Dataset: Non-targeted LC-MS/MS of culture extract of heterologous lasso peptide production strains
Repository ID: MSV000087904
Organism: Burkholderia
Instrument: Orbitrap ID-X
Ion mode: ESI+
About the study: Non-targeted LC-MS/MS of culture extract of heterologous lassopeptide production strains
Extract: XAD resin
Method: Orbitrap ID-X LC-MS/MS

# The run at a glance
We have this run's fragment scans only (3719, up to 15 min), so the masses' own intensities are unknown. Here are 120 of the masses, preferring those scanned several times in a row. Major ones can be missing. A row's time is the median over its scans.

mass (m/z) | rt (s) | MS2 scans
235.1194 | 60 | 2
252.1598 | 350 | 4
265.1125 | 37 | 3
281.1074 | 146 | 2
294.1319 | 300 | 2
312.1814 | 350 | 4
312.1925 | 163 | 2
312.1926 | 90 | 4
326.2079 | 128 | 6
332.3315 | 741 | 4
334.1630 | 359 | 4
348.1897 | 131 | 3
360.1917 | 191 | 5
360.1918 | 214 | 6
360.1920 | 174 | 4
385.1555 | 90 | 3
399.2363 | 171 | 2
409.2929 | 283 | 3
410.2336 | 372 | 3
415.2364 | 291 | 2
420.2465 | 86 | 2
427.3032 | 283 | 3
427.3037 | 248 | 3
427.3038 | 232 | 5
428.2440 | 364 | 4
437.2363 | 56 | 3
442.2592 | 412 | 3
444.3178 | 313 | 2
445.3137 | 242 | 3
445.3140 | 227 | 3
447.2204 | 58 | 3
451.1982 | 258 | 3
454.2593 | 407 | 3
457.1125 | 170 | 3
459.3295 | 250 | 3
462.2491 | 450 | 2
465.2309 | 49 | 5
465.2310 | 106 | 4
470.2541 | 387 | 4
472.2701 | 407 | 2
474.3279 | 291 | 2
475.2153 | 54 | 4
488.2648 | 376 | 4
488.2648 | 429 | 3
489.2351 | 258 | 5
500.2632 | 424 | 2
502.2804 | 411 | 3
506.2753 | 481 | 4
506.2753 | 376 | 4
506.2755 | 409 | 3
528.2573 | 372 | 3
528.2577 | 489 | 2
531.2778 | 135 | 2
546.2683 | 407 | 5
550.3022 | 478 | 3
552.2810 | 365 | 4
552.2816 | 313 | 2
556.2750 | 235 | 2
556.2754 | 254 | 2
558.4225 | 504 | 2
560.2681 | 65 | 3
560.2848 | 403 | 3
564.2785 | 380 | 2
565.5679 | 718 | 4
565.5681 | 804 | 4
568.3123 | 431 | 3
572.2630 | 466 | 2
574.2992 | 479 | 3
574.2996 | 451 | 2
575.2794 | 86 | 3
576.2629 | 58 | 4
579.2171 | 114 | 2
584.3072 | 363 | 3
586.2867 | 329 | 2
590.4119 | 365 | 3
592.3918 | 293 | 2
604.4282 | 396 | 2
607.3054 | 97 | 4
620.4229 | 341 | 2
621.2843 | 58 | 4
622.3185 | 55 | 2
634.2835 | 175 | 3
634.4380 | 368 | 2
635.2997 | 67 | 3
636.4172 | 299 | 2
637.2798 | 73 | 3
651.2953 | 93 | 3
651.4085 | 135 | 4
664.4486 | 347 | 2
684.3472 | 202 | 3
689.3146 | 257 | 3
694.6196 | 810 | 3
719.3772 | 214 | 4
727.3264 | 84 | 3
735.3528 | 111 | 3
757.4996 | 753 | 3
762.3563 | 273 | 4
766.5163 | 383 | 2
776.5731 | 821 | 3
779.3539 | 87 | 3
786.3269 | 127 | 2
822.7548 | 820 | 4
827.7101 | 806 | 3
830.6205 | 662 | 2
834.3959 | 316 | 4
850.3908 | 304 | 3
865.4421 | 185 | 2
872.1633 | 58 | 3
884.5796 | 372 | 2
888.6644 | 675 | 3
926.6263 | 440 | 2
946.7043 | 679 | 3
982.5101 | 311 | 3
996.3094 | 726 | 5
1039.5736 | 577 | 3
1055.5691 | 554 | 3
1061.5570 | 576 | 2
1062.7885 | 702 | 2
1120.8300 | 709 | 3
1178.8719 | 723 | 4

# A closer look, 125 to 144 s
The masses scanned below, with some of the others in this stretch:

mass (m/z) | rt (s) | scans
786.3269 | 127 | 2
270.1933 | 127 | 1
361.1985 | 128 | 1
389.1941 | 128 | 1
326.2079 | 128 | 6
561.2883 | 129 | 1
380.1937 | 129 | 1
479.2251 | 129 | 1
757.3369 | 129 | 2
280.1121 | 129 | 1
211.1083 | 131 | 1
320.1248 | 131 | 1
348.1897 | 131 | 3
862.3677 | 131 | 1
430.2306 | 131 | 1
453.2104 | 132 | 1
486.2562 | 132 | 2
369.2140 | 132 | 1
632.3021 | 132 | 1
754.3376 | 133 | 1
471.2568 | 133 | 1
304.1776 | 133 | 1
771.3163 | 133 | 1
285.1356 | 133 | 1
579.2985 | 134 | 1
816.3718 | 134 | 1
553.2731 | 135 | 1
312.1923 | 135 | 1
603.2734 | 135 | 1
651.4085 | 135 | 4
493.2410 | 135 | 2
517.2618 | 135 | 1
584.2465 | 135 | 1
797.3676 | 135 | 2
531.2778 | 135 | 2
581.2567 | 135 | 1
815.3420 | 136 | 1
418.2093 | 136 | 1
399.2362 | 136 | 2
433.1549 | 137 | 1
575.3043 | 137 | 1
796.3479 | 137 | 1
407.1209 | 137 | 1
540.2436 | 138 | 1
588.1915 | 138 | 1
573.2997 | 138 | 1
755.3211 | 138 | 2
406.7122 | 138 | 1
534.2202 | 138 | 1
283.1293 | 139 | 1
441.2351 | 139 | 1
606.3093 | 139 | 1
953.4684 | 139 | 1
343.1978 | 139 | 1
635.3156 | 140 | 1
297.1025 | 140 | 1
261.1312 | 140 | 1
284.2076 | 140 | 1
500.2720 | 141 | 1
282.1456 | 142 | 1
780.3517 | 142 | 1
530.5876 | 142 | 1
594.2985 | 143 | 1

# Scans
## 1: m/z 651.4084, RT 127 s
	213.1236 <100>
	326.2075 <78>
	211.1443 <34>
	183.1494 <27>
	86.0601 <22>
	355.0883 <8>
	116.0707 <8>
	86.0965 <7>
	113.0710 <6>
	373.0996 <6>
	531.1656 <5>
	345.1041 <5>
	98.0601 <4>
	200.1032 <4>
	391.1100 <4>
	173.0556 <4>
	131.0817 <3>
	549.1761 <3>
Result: The ion is C32H55N6O8+. Class: Polypeptides.
Peak assignments: m/z 86.0601 C4H8NO+; m/z 86.0965 C5H12N+; m/z 98.0601 C5H8NO+; m/z 113.0710 C5H9N2O+; m/z 116.0707 C5H10NO2+; m/z 183.1494 C10H19N2O+; m/z 211.1443 C11H19N2O2+; m/z 213.1236 C10H17N2O3+; m/z 326.2075 C16H28N3O4+; m/z 345.1041 C12H17N4O8+

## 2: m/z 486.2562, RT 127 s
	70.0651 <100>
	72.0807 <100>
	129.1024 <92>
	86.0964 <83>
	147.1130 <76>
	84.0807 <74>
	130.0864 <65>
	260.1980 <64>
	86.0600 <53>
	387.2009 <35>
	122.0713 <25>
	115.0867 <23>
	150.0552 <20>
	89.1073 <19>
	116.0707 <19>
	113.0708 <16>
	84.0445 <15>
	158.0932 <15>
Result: Fragments with one fitting formula: 147.1130 C6H15N2O2+, 130.0864 C6H12NO2+, 129.1024 C6H13N2O+, 122.0713 C6H8N3+, 116.0707 C5H10NO2+, 115.0867 C5H11N2O+, 113.0708 C5H9N2O+, 89.1073 C4H13N2+, 86.0964 C5H12N+, 86.0600 C4H8NO+, 84.0807 C5H10N+, 84.0445 C4H6NO+, 72.0807 C4H10N+, 70.0651 C4H8N+. Formula candidates: C21H36N5O8+ 0.13. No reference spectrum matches.

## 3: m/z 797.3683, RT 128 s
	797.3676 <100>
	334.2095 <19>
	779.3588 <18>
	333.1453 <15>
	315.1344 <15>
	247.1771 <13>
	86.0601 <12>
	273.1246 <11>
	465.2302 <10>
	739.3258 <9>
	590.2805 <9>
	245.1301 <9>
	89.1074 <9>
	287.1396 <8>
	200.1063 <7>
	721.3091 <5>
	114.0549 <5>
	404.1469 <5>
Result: Neutral losses: H2O to 779.3588. Fragments with one fitting formula: 114.0549 C5H8NO2+, 89.1074 C4H13N2+, 86.0601 C4H8NO+. No formula scored well. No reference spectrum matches.

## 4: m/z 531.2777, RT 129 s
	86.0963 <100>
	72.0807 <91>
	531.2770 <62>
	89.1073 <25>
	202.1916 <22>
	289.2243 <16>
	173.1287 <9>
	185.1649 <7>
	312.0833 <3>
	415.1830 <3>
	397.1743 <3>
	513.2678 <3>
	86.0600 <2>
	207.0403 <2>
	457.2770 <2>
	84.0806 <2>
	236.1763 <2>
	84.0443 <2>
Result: C22H39N6O9+; most likely C22H38N6O9 as [M+H]+. No structure assigned. Class: Carboxylic acids and derivatives. This scan alone may not settle the call.
Peak assignments: m/z 72.0807 C4H10N+; m/z 86.0963 C5H12N+; m/z 89.1073 C4H13N2+; m/z 173.1287 C8H17N2O2+; m/z 185.1649 C10H21N2O+; m/z 202.1916 C10H24N3O+; m/z 289.2243 C13H29N4O3+; m/z 531.2770 precursor

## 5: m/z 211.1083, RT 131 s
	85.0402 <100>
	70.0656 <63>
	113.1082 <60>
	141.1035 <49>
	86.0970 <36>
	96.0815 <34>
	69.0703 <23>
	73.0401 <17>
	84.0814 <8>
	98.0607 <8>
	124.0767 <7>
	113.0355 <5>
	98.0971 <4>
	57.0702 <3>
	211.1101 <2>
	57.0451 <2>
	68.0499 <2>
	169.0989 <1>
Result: The ion is C10H15N2O3+. Class: Carboxylic acids and derivatives.
Peak assignments: m/z 69.0703 C5H9+; m/z 70.0656 C4H8N+; m/z 73.0401 C2H5N2O+; m/z 84.0814 C5H10N+; m/z 85.0402 C3H5N2O+; m/z 86.0970 C5H12N+; m/z 96.0815 C6H10N+; m/z 98.0607 C5H8NO+; m/z 98.0971 C6H12N+; m/z 113.0355 C4H5N2O2+ (C6H10O lost); m/z 113.1082 C6H13N2+ (C4H2O3 lost); m/z 124.0767 C7H10NO+ (C3H5NO2 lost); m/z 211.1101 precursor

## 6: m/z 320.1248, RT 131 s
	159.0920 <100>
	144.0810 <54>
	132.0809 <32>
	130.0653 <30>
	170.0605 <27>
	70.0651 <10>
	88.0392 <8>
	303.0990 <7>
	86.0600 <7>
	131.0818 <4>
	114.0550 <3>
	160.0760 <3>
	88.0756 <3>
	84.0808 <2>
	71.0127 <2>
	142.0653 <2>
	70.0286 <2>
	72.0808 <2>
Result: [M+H]+ of C15H17N3O5; probably Tryptophyl-Aspartate, NC(Cc1c[nH]c2ccccc12)C(=O)NC(CC(=O)O)C(=O)O or a near isomer. Class: Carboxylic acids and derivatives.
Peak assignments: m/z 70.0651 C4H8N+; m/z 86.0600 C4H8NO+; m/z 88.0392 C3H6NO2+; m/z 130.0653 C9H8N+; m/z 132.0809 C9H10N+; m/z 144.0810 C10H10N+; m/z 159.0920 C10H11N2+; m/z 170.0605 C11H8NO+; m/z 303.0990 C15H15N2O5+ (NH3 lost)

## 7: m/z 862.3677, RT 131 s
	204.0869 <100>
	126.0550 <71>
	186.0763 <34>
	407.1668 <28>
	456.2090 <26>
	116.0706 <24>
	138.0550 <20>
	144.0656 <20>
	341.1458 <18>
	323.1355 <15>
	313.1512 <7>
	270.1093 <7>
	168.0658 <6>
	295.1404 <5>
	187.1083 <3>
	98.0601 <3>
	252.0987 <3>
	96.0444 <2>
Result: Fragments with one fitting formula: 168.0658 C8H10NO3+, 144.0656 C6H10NO3+, 138.0550 C7H8NO2+, 126.0550 C6H8NO2+, 116.0706 C5H10NO2+. No formula scored well. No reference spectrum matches.

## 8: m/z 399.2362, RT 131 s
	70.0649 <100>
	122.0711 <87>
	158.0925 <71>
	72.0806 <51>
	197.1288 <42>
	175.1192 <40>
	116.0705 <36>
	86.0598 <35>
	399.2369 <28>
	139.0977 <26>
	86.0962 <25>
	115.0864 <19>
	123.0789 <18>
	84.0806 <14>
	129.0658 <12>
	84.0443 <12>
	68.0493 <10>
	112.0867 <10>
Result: Ion formula probably C17H31N6O5+. This scan alone may not settle the call.
Peak assignments: m/z 68.0493 C4H6N+; m/z 70.0649 C4H8N+; m/z 72.0806 C4H10N+; m/z 84.0443 C4H6NO+; m/z 84.0806 C5H10N+; m/z 86.0598 C4H8NO+; m/z 86.0962 C5H12N+; m/z 112.0867 C5H10N3+; m/z 115.0864 C5H11N2O+; m/z 116.0705 C5H10NO2+; m/z 122.0711 C6H8N3+; m/z 123.0789 C6H9N3+•; m/z 129.0658 C5H9N2O2+; m/z 139.0977 C6H11N4+; m/z 158.0925 C6H12N3O2+; m/z 175.1192 C6H15N4O2+; m/z 197.1288 C10H17N2O2+; m/z 399.2369 precursor
Chance of each structure for C17H30N6O5 [M+H]+: 13% CC(C)CC(NC(=O)C1CCCN1)C(=O)NC(CC(N)=O)C(=O)NCC(N)=O (in silico); 87% none of these

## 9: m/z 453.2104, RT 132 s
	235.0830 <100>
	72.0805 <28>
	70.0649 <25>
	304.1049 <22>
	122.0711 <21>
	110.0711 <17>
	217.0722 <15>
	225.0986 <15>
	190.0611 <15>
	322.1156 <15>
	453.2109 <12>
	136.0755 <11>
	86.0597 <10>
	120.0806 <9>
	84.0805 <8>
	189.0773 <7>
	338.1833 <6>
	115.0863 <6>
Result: Ion formula probably C19H29N6O7+. Another ion of the same compound would help confirm this.
Peak assignments: m/z 70.0649 C4H8N+; m/z 72.0805 C4H10N+; m/z 84.0805 C5H10N+; m/z 86.0597 C4H8NO+; m/z 110.0711 C5H8N3+; m/z 115.0863 C5H11N2O+; m/z 120.0806 C8H10N+; m/z 122.0711 C6H8N3+; m/z 136.0755 C8H10NO+; m/z 189.0773 C9H9N4O+; m/z 190.0611 C9H8N3O2+; m/z 217.0722 C10H9N4O2+; m/z 225.0986 C9H13N4O3+; m/z 235.0830 C10H11N4O3+; m/z 304.1049 C13H14N5O4+; m/z 322.1156 C13H16N5O5+; m/z 338.1833 C15H24N5O4+; m/z 453.2109 precursor

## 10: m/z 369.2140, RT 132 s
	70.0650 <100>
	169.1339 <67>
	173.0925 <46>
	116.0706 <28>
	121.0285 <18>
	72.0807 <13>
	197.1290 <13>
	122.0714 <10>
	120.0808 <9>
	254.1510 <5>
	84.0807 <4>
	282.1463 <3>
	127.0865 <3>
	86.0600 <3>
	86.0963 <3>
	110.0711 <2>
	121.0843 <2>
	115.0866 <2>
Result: [M+H]+ of C17H28N4O5; probably Pro-Val-Gly-Pro, CC(C)C(NC(=O)C1CCCN1)C(=O)NCC(=O)N1CCCC1C(=O)O or a near isomer. Class: Polypeptides.
Peak assignments: m/z 70.0650 C4H8N+; m/z 72.0807 C4H10N+; m/z 116.0706 C5H10NO2+; m/z 120.0808 C8H10N+; m/z 121.0285 C7H5O2+; m/z 122.0714 C6H8N3+; m/z 169.1339 C9H17N2O+; m/z 173.0925 C7H13N2O3+; m/z 197.1290 C10H17N2O2+

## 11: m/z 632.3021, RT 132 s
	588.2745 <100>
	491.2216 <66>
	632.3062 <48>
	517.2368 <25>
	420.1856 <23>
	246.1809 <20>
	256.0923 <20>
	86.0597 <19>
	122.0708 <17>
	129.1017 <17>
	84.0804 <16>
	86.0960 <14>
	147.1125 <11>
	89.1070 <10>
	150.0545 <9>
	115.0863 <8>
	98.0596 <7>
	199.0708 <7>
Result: Fragments with one fitting formula: 147.1125 C6H15N2O2+, 122.0708 C6H8N3+, 115.0863 C5H11N2O+, 89.1070 C4H13N2+, 86.0960 C5H12N+, 86.0597 C4H8NO+, 84.0804 C5H10N+. No formula scored well. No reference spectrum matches.

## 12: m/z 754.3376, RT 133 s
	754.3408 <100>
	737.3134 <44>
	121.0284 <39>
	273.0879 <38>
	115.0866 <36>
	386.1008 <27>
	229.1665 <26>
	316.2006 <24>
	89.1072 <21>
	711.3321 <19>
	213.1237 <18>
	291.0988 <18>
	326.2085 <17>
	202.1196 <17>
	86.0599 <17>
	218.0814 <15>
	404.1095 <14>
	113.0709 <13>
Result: Neutral losses: HNCO to 711.3321. Fragments with one fitting formula: 115.0866 C5H11N2O+, 113.0709 C5H9N2O+, 89.1072 C4H13N2+, 86.0599 C4H8NO+. Formula candidates: C39H52N3O10S+ 0.17; C35H52N3O15+ 0.14. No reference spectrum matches.

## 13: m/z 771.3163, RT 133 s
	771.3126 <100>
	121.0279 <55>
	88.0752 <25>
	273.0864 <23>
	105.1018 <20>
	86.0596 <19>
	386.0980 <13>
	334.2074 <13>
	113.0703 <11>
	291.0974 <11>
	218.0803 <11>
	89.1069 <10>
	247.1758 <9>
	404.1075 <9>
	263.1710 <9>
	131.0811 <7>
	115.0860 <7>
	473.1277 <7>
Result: Fragments with one fitting formula: 131.0811 C5H11N2O2+, 115.0860 C5H11N2O+, 113.0703 C5H9N2O+, 105.1018 C4H13N2O+, 89.1069 C4H13N2+, 88.0752 C4H10NO+, 86.0596 C4H8NO+. No formula scored well. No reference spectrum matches.

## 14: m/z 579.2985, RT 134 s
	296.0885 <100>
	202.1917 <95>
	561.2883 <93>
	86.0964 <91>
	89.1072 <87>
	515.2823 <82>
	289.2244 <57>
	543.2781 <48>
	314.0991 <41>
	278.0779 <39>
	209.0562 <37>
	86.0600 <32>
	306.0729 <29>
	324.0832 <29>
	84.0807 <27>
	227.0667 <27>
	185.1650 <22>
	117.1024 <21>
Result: Neutral losses: H2O to 561.2883, 2 H2O to 543.2781, CH2O2 + H2O to 515.2823. Fragments with one fitting formula: 117.1024 C5H13N2O+, 89.1072 C4H13N2+, 86.0964 C5H12N+, 86.0600 C4H8NO+, 84.0807 C5H10N+. No formula scored well. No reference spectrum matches.

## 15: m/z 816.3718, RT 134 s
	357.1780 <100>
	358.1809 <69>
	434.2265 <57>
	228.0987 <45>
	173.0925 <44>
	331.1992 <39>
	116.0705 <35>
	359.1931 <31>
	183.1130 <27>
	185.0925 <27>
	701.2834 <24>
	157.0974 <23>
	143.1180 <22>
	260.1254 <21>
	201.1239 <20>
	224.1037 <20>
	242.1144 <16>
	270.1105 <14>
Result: Fragments with one fitting formula: 173.0925 C7H13N2O3+, 157.0974 C7H13N2O2+, 143.1180 C7H15N2O+, 116.0705 C5H10NO2+. No formula scored well. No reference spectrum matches.

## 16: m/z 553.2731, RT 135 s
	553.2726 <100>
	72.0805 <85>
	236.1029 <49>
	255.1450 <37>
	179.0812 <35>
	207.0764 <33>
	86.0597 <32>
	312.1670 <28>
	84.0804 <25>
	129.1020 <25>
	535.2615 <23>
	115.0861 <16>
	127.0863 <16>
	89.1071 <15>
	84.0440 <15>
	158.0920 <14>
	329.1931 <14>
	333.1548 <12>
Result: Neutral losses: H2O to 535.2615. Fragments with one fitting formula: 158.0920 C6H12N3O2+, 115.0861 C5H11N2O+, 89.1071 C4H13N2+, 86.0597 C4H8NO+, 84.0804 C5H10N+, 84.0440 C4H6NO+, 72.0805 C4H10N+. Formula candidates: C22H41N4O12+ 0.15. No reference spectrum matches.

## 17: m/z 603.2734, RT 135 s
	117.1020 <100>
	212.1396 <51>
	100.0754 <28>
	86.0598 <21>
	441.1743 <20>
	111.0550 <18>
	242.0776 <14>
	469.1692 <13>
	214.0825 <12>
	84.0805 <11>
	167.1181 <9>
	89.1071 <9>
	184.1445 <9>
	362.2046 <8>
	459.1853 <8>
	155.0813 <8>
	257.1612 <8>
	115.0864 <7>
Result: Fragments with one fitting formula: 167.1181 C9H15N2O+, 117.1020 C5H13N2O+, 115.0864 C5H11N2O+, 111.0550 C5H7N2O+, 89.1071 C4H13N2+, 86.0598 C4H8NO+, 84.0805 C5H10N+. No formula scored well. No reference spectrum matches.

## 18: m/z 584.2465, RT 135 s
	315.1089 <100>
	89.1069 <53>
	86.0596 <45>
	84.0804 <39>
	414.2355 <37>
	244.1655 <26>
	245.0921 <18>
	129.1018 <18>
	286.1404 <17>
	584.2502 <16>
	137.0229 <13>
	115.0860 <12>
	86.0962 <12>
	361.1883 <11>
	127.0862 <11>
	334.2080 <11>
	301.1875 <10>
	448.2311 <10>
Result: Fragments with one fitting formula: 115.0860 C5H11N2O+, 89.1069 C4H13N2+, 86.0962 C5H12N+, 86.0596 C4H8NO+, 84.0804 C5H10N+. No formula scored well. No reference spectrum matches.

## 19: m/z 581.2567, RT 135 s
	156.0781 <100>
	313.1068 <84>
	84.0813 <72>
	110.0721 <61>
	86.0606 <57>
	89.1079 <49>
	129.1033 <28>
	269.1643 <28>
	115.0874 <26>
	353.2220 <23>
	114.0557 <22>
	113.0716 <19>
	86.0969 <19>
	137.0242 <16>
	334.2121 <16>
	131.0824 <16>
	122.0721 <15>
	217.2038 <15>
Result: Fragments with one fitting formula: 115.0874 C5H11N2O+, 114.0557 C5H8NO2+, 113.0716 C5H9N2O+, 89.1079 C4H13N2+, 86.0969 C5H12N+, 86.0606 C4H8NO+, 84.0813 C5H10N+. No formula scored well. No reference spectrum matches.

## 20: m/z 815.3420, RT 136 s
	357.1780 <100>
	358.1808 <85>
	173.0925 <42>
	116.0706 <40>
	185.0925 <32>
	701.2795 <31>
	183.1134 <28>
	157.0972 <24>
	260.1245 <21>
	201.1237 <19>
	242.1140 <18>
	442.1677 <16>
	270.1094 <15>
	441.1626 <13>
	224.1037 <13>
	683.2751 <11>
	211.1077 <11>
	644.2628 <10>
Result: Fragments with one fitting formula: 173.0925 C7H13N2O3+, 157.0972 C7H13N2O2+, 116.0706 C5H10NO2+. No formula scored well. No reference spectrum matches.

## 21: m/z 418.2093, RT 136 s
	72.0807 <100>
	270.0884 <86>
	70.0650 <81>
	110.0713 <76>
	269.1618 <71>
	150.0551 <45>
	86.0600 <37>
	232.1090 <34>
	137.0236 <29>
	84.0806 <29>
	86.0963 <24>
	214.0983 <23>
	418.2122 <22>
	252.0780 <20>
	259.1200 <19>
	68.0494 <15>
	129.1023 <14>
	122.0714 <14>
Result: Ion formula probably C20H28N5O5+.
Peak assignments: m/z 68.0494 C4H6N+; m/z 70.0650 C4H8N+; m/z 72.0807 C4H10N+; m/z 84.0806 C5H10N+; m/z 86.0600 C4H8NO+; m/z 86.0963 C5H12N+; m/z 110.0713 C5H8N3+; m/z 122.0714 C6H8N3+; m/z 129.1023 C6H13N2O+; m/z 137.0236 C7H5O3+; m/z 150.0551 C8H8NO2+; m/z 214.0983 C12H12N3O+; m/z 232.1090 C12H14N3O2+; m/z 252.0780 C16H12O3+•; m/z 259.1200 C13H15N4O2+; m/z 269.1618 C12H21N4O3+; m/z 270.0884 C14H12N3O3+; m/z 418.2122 precursor

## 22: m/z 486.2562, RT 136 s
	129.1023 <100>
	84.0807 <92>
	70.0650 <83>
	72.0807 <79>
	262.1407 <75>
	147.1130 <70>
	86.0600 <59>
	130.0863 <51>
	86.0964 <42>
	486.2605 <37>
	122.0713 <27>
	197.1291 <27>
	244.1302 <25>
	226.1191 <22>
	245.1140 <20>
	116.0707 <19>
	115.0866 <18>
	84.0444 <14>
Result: Ion formula probably C21H36N5O8+. This scan alone may not settle the call.
Peak assignments: m/z 70.0650 C4H8N+; m/z 72.0807 C4H10N+; m/z 84.0444 C4H6NO+; m/z 84.0807 C5H10N+; m/z 86.0600 C4H8NO+; m/z 86.0964 C5H12N+; m/z 115.0866 C5H11N2O+; m/z 116.0707 C5H10NO2+; m/z 122.0713 C6H8N3+; m/z 129.1023 C6H13N2O+; m/z 130.0863 C6H12NO2+; m/z 147.1130 C6H15N2O2+; m/z 197.1291 C10H17N2O2+; m/z 226.1191 C10H16N3O3+; m/z 244.1302 C10H18N3O4+; m/z 245.1140 C10H17N2O5+; m/z 262.1407 C10H20N3O5+; m/z 486.2605 precursor
Chance of each structure for C21H35N5O8 [M+H]+: 10% CC(C)CC(NC(=O)C(CC(=O)O)NC(=O)C1CCC(=O)N1)C(=O)NC(CCCCN)C(=O)O (in silico); 3% CCC(C)C(NC(=O)C(CC(=O)O)NC(=O)C1CCC(=O)N1)C(=O)NC(CCCCN)C(=O)O (in silico); 87% none of these

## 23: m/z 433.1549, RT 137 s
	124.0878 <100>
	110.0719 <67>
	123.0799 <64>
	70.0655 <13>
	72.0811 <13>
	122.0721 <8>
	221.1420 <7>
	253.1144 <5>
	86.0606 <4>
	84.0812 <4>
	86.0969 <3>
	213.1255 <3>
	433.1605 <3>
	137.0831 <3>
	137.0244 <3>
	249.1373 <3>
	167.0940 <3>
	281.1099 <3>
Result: Fragments with one fitting formula: 72.0811 C4H10N+, 70.0655 C4H8N+. No formula scored well. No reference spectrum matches.

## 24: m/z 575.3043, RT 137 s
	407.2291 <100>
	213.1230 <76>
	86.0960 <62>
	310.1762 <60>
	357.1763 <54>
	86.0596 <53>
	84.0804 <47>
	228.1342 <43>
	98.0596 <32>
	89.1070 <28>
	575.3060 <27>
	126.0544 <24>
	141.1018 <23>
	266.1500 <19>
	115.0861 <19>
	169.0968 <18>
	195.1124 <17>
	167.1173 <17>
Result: Fragments with one fitting formula: 115.0861 C5H11N2O+, 89.1070 C4H13N2+, 86.0960 C5H12N+, 86.0596 C4H8NO+, 84.0804 C5H10N+. Formula candidates: C24H43N6O10+ 0.13. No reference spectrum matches.

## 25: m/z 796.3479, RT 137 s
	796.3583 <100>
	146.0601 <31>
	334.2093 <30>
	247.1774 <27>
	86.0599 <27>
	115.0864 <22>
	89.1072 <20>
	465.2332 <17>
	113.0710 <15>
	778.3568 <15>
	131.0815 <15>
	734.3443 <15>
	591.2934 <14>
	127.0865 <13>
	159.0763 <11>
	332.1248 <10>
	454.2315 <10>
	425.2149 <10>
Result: Fragments with one fitting formula: 159.0763 C6H11N2O3+, 131.0815 C5H11N2O2+, 127.0865 C6H11N2O+, 115.0864 C5H11N2O+, 113.0710 C5H9N2O+, 89.1072 C4H13N2+, 86.0599 C4H8NO+. No formula scored well. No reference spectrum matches.

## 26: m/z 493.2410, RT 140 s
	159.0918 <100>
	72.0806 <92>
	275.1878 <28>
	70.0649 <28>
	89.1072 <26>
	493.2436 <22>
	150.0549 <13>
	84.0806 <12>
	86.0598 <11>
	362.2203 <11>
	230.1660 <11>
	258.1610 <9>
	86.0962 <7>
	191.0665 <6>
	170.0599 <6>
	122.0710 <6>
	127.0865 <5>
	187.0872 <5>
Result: Fragments with one fitting formula: 159.0918 C10H11N2+, 127.0865 C6H11N2O+, 122.0710 C6H8N3+, 89.1072 C4H13N2+, 86.0962 C5H12N+, 86.0598 C4H8NO+, 84.0806 C5H10N+, 72.0806 C4H10N+, 70.0649 C4H8N+. Formula candidates: C21H37N2O11+ 0.35. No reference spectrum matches.

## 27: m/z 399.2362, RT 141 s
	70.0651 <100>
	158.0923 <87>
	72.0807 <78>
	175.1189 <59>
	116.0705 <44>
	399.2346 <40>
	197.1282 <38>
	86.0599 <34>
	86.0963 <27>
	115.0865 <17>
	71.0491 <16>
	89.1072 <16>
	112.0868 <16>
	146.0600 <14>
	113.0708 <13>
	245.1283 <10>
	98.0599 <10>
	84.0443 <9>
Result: [M+H]+ of C17H30N6O5. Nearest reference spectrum Pyroglutamylisoleucylarginine, CCC(C)C(NC(=O)C1CCC(=O)N1)C(=O)NC(CCCN=C(N)N)C(=O)O; the fit is partial, so an isomer is as likely. (Polypeptides).
Peak assignments: m/z 70.0651 C4H8N+; m/z 71.0491 C4H7O+; m/z 72.0807 C4H10N+; m/z 84.0443 C4H6NO+; m/z 86.0963 C5H12N+; m/z 112.0868 C5H10N3+; m/z 113.0708 C5H9N2O+; m/z 115.0865 C5H11N2O+; m/z 116.0705 C5H10NO2+; m/z 158.0923 C6H12N3O2+; m/z 175.1189 C6H15N4O2+; m/z 197.1282 C10H17N2O2+; m/z 399.2346 precursor

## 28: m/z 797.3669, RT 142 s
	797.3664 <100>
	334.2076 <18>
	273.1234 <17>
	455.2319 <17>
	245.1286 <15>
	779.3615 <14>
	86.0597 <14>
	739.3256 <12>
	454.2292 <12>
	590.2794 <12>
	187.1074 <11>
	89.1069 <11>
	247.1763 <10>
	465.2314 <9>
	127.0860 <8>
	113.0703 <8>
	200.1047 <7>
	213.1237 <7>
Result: Fragments with one fitting formula: 89.1069 C4H13N2+, 86.0597 C4H8NO+. No formula scored well. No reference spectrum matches.

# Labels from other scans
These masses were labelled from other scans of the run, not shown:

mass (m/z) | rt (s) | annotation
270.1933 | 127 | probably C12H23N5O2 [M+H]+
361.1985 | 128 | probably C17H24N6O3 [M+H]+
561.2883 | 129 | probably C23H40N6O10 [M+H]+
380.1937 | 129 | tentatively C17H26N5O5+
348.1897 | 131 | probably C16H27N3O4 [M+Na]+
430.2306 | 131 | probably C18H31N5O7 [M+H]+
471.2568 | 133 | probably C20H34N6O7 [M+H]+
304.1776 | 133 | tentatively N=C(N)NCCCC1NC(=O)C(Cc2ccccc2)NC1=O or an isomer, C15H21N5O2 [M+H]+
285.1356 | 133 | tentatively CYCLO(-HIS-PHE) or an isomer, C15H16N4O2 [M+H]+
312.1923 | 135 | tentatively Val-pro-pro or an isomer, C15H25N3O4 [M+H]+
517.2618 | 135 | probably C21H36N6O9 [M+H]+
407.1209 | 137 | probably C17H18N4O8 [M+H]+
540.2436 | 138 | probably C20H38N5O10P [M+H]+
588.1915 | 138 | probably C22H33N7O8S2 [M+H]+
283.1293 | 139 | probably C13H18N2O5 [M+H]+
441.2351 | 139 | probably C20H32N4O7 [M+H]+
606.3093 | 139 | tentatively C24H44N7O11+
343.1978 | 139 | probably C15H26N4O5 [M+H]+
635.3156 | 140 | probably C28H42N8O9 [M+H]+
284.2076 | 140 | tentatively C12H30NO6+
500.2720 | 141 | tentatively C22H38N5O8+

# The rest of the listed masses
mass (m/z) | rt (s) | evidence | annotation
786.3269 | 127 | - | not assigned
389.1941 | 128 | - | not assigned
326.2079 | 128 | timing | probably [M+H]+ of the molecule that gives 348.1897 (C16H27N3O4)
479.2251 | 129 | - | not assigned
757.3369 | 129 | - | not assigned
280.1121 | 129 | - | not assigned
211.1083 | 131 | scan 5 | C10H15N2O3+
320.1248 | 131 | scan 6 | likely Tryptophyl-Aspartate or an isomer, C15H17N3O5 [M+H]+
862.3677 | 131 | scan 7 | not assigned
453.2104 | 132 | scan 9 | tentatively C19H29N6O7+
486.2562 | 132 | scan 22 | tentatively C21H36N5O8+
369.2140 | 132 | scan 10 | likely Pro-Val-Gly-Pro or an isomer, C17H28N4O5 [M+H]+
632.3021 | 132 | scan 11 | not assigned
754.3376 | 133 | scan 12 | not assigned
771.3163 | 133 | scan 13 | not assigned
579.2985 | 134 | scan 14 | not assigned
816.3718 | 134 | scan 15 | not assigned
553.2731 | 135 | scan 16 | not assigned
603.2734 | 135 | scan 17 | not assigned
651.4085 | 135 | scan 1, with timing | probably [2M+H]+ of the molecule that gives 348.1897 (C16H27N3O4)
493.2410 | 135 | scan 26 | not assigned
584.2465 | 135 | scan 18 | not assigned
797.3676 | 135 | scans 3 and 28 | not assigned
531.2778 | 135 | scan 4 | probably C22H38N6O9 [M+H]+
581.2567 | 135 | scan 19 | not assigned
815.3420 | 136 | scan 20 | not assigned
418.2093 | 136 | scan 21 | tentatively C20H28N5O5+
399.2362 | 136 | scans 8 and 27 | tentatively Pyroglutamylisoleucylarginine or an isomer, C17H30N6O5 [M+H]+
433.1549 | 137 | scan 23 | not assigned
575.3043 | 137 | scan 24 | not assigned
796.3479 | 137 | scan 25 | not assigned
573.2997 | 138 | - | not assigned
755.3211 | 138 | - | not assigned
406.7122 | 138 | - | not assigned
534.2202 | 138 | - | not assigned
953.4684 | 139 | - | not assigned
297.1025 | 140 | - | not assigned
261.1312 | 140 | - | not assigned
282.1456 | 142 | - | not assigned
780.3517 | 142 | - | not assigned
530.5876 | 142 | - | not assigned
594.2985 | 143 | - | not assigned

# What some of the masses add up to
- At 131 s, 3 masses probably come from one molecule, C16H27N3O4: 348.1897 [M+Na]+, 326.2079 [M+H]+ and 651.4085 [2M+H]+.